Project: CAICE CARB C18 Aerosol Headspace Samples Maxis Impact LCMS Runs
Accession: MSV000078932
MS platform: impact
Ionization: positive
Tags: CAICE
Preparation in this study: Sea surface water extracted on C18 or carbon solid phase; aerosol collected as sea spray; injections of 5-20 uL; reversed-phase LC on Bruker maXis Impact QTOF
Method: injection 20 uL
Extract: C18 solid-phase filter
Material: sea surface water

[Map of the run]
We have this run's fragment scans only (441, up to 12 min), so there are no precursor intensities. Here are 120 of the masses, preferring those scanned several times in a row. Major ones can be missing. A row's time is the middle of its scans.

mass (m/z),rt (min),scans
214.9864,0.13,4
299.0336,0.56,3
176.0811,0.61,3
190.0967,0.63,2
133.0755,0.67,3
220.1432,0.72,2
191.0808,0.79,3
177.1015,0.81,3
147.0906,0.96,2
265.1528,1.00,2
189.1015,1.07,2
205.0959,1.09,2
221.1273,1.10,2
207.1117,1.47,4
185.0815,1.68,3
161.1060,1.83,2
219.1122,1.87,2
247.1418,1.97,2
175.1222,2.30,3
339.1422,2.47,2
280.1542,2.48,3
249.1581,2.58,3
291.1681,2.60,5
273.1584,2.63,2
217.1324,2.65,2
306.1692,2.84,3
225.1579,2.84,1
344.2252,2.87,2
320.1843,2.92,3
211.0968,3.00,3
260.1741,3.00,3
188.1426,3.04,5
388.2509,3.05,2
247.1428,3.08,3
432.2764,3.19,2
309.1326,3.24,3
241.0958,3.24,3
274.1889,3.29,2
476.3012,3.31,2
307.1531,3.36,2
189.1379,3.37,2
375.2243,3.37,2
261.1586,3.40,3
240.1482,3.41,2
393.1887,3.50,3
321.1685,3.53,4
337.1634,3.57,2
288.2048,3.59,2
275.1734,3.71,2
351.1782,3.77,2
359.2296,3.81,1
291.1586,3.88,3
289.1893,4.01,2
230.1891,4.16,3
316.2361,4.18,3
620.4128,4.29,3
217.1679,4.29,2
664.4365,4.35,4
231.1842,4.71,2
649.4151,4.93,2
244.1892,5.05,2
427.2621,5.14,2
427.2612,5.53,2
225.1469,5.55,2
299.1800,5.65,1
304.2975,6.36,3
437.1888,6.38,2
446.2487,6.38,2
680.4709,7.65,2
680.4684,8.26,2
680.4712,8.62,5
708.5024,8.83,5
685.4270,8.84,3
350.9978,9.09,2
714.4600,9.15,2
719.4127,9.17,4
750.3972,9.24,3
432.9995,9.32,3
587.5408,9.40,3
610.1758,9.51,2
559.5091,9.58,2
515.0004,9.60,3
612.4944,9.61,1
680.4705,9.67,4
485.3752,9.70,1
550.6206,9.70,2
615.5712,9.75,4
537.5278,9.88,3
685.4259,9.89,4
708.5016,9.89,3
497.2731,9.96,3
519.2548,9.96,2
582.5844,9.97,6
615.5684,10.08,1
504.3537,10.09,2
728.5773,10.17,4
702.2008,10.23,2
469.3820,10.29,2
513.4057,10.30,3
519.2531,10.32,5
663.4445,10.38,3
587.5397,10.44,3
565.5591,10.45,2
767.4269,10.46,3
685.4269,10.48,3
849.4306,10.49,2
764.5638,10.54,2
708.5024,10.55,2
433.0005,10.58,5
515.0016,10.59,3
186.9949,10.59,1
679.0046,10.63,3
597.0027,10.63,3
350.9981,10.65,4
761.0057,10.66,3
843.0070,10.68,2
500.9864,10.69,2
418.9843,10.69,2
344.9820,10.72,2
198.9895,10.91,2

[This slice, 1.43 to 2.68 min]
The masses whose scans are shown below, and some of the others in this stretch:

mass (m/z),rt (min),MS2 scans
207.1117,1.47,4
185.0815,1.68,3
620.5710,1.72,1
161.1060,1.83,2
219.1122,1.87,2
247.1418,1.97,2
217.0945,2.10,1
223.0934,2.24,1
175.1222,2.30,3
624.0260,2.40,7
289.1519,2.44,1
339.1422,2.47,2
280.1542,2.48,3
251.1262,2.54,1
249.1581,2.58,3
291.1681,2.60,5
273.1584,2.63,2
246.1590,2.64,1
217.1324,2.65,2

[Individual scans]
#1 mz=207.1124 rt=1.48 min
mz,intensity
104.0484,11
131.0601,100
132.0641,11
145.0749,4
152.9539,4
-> Ion C11H15N2O2+, likely [M+H]+ of C11H14N2O2; structure open. This scan alone may not settle the call. Estimated probability 0.73.
Fragment ions:
104.0484 = C7H6N+
131.0601 = C8H7N2+
145.0749 = C9H9N2+

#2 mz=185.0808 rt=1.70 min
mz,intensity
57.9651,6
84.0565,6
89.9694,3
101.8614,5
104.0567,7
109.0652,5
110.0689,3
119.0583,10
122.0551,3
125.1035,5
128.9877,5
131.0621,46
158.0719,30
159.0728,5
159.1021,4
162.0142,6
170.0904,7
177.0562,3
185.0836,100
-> Ion C10H9N4+, likely [M+H]+ of C10H8N4; structure open. This scan alone may not settle the call. Estimated probability 0.79.
Fragment ions:
131.0621 = C8H7N2+
158.0719 = C9H8N3+
185.0836 = C10H9N4+ precursor
Chance of each structure for C10H8N4 [M+H]+:
Glu-P-2, Nc1ccc2nc3ccccn3c2n1, p=0.32
N#Cc1cnn(-c2ccccc2)c1N, p=0.07
not listed, p=0.61

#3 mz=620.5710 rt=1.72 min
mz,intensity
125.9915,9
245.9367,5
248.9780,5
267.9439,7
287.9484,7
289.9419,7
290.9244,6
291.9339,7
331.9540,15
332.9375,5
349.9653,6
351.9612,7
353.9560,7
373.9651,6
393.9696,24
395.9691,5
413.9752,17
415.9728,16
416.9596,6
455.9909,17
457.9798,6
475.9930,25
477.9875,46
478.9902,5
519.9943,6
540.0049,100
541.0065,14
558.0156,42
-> Likely inorganic or metal-containing ion. Estimated probability 0.80.

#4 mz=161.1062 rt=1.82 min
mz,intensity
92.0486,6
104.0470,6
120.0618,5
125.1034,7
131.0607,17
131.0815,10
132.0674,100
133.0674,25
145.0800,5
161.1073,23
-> Likely 2-propyl-1H-benzimidazole, CCCc1nc2ccccc2[nH]1 (C10H12N2, [M+H]+). This scan alone may not settle the call. Estimated probability 0.76.
Fragment ions:
92.0486 = C6H6N+
131.0607 = C8H7N2+
161.1073 = C10H13N2+ precursor
Chance of each structure for C10H12N2 [M+H]+:
2-propyl-1H-benzimidazole, CCCc1nc2ccccc2[nH]1, p=0.76
not listed, p=0.24

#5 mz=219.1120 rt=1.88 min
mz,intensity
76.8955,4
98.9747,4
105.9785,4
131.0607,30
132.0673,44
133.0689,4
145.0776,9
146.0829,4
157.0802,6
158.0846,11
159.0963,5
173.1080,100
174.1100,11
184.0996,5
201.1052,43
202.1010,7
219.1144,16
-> Ion C12H15N2O2+, likely [M+H]+ of C12H14N2O2; structure open. This scan alone may not settle the call. Estimated probability 0.82.
Fragment ions:
131.0607 = C8H7N2+
145.0776 = C9H9N2+
173.1080 = C11H13N2+
219.1144 = C12H15N2O2+ precursor

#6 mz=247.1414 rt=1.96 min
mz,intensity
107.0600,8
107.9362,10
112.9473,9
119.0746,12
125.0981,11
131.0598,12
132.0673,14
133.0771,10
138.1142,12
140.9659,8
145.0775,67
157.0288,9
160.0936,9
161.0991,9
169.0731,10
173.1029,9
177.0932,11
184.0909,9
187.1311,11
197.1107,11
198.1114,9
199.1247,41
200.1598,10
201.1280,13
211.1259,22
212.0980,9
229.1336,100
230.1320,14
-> Best ion formula, uncertain: C14H19N2O2+. This scan alone may not settle the call. Estimated probability 0.76.
Fragment ions:
107.0600 = C6H7N2+
131.0598 = C8H7N2+
133.0771 = C8H9N2+
145.0775 = C9H9N2+
199.1247 = C13H15N2+
229.1336 = C14H17N2O+

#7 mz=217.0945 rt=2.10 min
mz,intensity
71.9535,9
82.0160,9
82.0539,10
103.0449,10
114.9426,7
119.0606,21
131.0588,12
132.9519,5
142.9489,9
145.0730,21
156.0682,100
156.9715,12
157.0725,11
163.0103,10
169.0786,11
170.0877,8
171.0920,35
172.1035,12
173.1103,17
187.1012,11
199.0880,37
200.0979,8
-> Candidate ion formulas, none certain: C12H13N2O2+, score 0.58. Top candidate: [M+H]+ of C12H12N2O2. If C12H13N2O2+: peaks explained: 199.0880 C12H11N2O+, 171.0920 C11H11N2+, 131.0588 C8H7N2+, 119.0606 C7H7N2+.

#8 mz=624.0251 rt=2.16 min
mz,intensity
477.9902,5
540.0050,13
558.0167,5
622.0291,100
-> Likely inorganic or metal-containing ion. This scan alone may not settle the call. Estimated probability 0.60.

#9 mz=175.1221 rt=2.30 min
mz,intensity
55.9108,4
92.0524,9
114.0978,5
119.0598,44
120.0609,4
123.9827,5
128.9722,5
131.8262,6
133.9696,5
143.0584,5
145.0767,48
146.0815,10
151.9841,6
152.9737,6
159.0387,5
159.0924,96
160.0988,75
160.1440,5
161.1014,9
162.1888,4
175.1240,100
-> Ion C11H15N2+, likely [M+H]+ of C11H14N2; structure open. This scan alone may not settle the call. Estimated probability 0.91.
Fragment ions:
119.0598 = C7H7N2+
145.0767 = C9H9N2+
159.0924 = C10H11N2+
175.1240 = C11H15N2+ precursor
Chance of each structure for C11H14N2 [M+H]+:
2-tert-butyl-1H-benzimidazole, CC(C)(C)c1nc2ccccc2[nH]1, p=0.34
2-tert-butyl-1H-pyrrolo[2,3-b]pyridine, CC(C)(C)c1cc2cccnc2[nH]1, p=0.04
not listed, p=0.62

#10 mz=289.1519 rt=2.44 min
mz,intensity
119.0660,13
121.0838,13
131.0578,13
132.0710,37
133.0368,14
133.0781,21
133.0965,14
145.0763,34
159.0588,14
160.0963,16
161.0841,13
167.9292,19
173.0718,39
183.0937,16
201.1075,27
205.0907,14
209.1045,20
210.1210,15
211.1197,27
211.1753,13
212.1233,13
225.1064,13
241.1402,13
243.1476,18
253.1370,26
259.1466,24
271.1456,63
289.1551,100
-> Best ion formula, uncertain: C16H21N2O3+. This scan alone may not settle the call.

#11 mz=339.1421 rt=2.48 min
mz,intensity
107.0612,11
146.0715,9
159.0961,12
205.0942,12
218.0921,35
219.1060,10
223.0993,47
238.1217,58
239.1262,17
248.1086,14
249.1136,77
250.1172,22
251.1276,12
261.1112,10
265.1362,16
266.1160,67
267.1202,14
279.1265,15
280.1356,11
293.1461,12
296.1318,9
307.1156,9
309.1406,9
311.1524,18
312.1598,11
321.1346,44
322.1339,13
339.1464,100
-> Likely metal adduct ion. Estimated probability 0.53.

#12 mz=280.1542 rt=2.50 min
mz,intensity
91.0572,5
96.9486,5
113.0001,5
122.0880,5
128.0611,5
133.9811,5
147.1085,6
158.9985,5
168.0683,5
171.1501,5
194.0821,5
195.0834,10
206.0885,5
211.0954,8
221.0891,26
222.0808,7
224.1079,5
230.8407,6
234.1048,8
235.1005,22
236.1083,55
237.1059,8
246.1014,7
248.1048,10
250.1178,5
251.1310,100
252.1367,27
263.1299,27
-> Candidate ion formulas, none certain: C12H26NO4S+, score 0.36; C15H23ClN3+, score 0.09. Neutral losses: NH3 to 263.1299.

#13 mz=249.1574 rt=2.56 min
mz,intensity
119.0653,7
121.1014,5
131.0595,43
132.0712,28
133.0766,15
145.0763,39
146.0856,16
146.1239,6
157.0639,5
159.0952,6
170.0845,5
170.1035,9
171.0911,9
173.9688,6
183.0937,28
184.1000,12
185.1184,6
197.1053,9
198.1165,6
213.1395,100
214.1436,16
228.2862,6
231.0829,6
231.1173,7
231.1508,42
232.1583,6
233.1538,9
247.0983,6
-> Candidate ion formulas, none certain: C14H21N2O2+, score 0.83. Top candidate: [M+H]+ of C14H20N2O2. If C14H21N2O2+: fragment formulas: 231.1508 C14H19N2O+, 213.1395 C14H17N2+, 197.1053 C13H13N2+, 183.0937 C12H11N2+, 171.0911 C11H11N2+, 157.0639 C11H9O+, 145.0763 C9H9N2+, 133.0766 C8H9N2+, 131.0595 C8H7N2+, 121.1014 C9H13+. Neutral losses: 2 H2O to 213.1395.

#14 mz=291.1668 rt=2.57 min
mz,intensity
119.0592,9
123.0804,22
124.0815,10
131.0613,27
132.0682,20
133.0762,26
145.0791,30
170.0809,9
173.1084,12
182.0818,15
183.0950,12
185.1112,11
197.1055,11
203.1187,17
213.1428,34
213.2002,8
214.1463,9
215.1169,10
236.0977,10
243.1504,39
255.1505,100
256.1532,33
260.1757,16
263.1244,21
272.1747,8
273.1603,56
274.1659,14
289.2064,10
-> Best ion formula, uncertain: C16H23N2O3+. This scan alone may not settle the call. Estimated probability 0.81.
Fragment ions:
119.0592 = C7H7N2+
123.0804 = C8H11O+
131.0613 = C8H7N2+
133.0762 = C8H9N2+
170.0809 = C8H12NO3+
173.1084 = C11H13N2+
182.0818 = C9H12NO3+
197.1055 = C13H13N2+
203.1187 = C12H15N2O+
215.1169 = C13H15N2O+
243.1504 = C15H19N2O+
255.1505 = C16H19N2O+
273.1603 = C16H21N2O2+

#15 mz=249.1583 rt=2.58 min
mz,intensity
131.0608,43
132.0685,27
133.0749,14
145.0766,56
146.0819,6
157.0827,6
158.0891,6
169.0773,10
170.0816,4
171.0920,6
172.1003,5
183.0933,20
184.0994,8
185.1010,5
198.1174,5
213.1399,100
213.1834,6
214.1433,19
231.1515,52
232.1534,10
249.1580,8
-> Best ion formula, uncertain: C14H21N2O2+. This ion alone may not settle the call. Estimated probability 0.81.
Fragment ions:
131.0608 = C8H7N2+
133.0749 = C8H9N2+
145.0766 = C9H9N2+
169.0773 = C11H9N2+
171.0920 = C11H11N2+
183.0933 = C12H11N2+
213.1399 = C14H17N2+
231.1515 = C14H19N2O+
249.1580 = C14H21N2O2+ precursor

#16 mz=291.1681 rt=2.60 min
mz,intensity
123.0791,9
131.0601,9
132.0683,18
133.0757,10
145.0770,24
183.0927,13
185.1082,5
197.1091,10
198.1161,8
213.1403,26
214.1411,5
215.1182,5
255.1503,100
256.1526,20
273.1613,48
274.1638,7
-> Ion C16H23N2O3+, likely [M+H]+ of C16H22N2O3; structure open. Estimated probability 0.86.
Fragment ions:
123.0791 = C8H11O+
131.0601 = C8H7N2+
133.0757 = C8H9N2+
145.0770 = C9H9N2+
185.1082 = C12H13N2+
197.1091 = C13H13N2+
213.1403 = C14H17N2+
215.1182 = C13H15N2O+
255.1503 = C16H19N2O+
273.1613 = C16H21N2O2+

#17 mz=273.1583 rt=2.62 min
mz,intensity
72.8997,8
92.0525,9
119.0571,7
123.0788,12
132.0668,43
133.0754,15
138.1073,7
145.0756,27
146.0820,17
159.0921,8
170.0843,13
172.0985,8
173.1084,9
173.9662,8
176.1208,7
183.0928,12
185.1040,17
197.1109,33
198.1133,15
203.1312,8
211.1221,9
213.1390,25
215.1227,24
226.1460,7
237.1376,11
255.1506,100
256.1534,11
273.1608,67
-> Elutes with scan 16, and together they fit one molecule, C16H22N2O3, as [M+H]+ there and [M+H-H2O]+ here. That would make the ion C16H21N2O2+.
Fragment ions:
123.0788 = C8H11O+
133.0754 = C8H9N2+
145.0756 = C9H9N2+
159.0921 = C10H11N2+
173.1084 = C11H13N2+
183.0928 = C12H11N2+
211.1221 = C14H15N2+
213.1390 = C14H17N2+
237.1376 = C16H17N2+
255.1506 = C16H19N2O+
273.1608 = C16H21N2O2+ precursor
Chance of each structure for C16H20N2O2 [M+H]+:
2-[1-(1H-benzimidazol-2-ylmethyl)cyclohexyl]acetic acid, O=C(O)CC1(Cc2nc3ccccc3[nH]2)CCCCC1, p=0.13
CC1(C(=O)O)CCC(c2nc3ccccc3[nH]2)C1(C)C, p=0.12
not listed, p=0.75

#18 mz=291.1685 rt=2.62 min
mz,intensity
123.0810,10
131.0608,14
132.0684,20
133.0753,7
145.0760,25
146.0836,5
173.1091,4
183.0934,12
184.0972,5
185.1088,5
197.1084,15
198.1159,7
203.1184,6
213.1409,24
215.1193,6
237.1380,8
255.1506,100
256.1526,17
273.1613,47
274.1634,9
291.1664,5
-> Ion C16H23N2O3+, likely [M+H]+ of C16H22N2O3; structure open. Estimated probability 0.86.
Fragment ions:
123.0810 = C8H11O+
131.0608 = C8H7N2+
133.0753 = C8H9N2+
145.0760 = C9H9N2+
173.1091 = C11H13N2+
185.1088 = C12H13N2+
197.1084 = C13H13N2+
203.1184 = C12H15N2O+
213.1409 = C14H17N2+
215.1193 = C13H15N2O+
237.1380 = C16H17N2+
255.1506 = C16H19N2O+
273.1613 = C16H21N2O2+

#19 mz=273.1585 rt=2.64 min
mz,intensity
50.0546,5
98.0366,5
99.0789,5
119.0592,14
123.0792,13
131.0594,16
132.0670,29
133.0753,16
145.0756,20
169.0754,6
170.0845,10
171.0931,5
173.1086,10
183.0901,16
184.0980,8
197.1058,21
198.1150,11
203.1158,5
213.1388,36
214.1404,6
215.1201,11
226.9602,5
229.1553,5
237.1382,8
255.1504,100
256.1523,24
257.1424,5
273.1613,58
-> Elutes with scan 16, and the two masses fit one molecule, C16H22N2O3, as [M+H]+ there and [M+H-H2O]+ here. That would make the ion C16H21N2O2+.
Fragment ions:
99.0789 = C6H11O+
119.0592 = C7H7N2+
123.0792 = C8H11O+
131.0594 = C8H7N2+
133.0753 = C8H9N2+
145.0756 = C9H9N2+
169.0754 = C11H9N2+
171.0931 = C11H11N2+
173.1086 = C11H13N2+
183.0901 = C12H11N2+
197.1058 = C13H13N2+
203.1158 = C12H15N2O+
213.1388 = C14H17N2+
215.1201 = C13H15N2O+
237.1382 = C16H17N2+
255.1504 = C16H19N2O+

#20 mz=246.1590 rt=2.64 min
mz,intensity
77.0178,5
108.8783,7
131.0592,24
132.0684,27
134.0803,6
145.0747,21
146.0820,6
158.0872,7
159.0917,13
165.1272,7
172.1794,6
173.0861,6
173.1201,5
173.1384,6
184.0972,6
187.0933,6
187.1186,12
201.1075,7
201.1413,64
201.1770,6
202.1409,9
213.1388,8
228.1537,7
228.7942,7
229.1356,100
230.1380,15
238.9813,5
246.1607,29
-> Best ion formula, uncertain: C14H20N3O+. Estimated probability 0.72.
Fragment ions:
131.0592 = C8H7N2+
145.0747 = C9H9N2+
159.0917 = C10H11N2+
165.1272 = C11H17O+
229.1356 = C14H17N2O+
246.1607 = C14H20N3O+ precursor
Chance of each structure for C14H19N3O [M+H]+:
NC(=O)CCCCCCc1nc2ccccc2[nH]1 (in silico), p=0.15
not listed, p=0.85

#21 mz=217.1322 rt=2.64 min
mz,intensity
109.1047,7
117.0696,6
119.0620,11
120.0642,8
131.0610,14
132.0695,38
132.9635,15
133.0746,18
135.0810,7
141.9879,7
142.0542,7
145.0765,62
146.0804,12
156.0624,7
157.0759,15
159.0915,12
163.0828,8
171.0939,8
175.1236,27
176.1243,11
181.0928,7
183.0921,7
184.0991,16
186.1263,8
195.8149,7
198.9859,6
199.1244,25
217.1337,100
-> Ion C13H17N2O+, likely [M+H]+ of C13H16N2O; structure open. Estimated probability 0.75.
Fragment ions:
117.0696 = C9H9+
119.0620 = C7H7N2+
131.0610 = C8H7N2+
135.0810 = C9H11O+
145.0765 = C9H9N2+
157.0759 = C10H9N2+
159.0915 = C10H11N2+
175.1236 = C11H15N2+
183.0921 = C12H11N2+
199.1244 = C13H15N2+
217.1337 = C13H17N2O+ precursor

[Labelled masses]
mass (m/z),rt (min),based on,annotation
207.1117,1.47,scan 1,probably C11H14N2O2 [M+H]+
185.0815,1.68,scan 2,probably C10H8N4 [M+H]+
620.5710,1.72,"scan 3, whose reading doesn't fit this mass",not assigned
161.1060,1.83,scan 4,"likely 2-propyl-1H-benzimidazole, C10H12N2 [M+H]+"
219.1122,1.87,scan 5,probably C12H14N2O2 [M+H]+
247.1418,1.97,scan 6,tentatively C14H19N2O2+
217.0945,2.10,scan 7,not assigned
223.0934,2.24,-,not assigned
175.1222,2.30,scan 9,probably C11H14N2 [M+H]+
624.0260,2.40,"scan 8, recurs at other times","probably an inorganic or metal-containing ion (perhaps background, or a peak's tail)"
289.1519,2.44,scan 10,tentatively C16H21N2O3+
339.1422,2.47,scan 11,probably a metal adduct ion
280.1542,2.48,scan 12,not assigned
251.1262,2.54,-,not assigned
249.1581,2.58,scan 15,tentatively C14H21N2O2+
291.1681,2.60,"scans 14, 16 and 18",probably C16H22N2O3 [M+H]+
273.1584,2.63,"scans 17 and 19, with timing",probably [M+H-H2O]+ of the molecule that gives 291.1681 (C16H22N2O3)
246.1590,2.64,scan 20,tentatively C14H20N3O+
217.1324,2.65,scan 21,probably C13H16N2O [M+H]+

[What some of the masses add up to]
- At 2.60 min, 2 masses probably come from one molecule, C16H22N2O3: 291.1681 [M+H]+ and 273.1584 [M+H-H2O]+.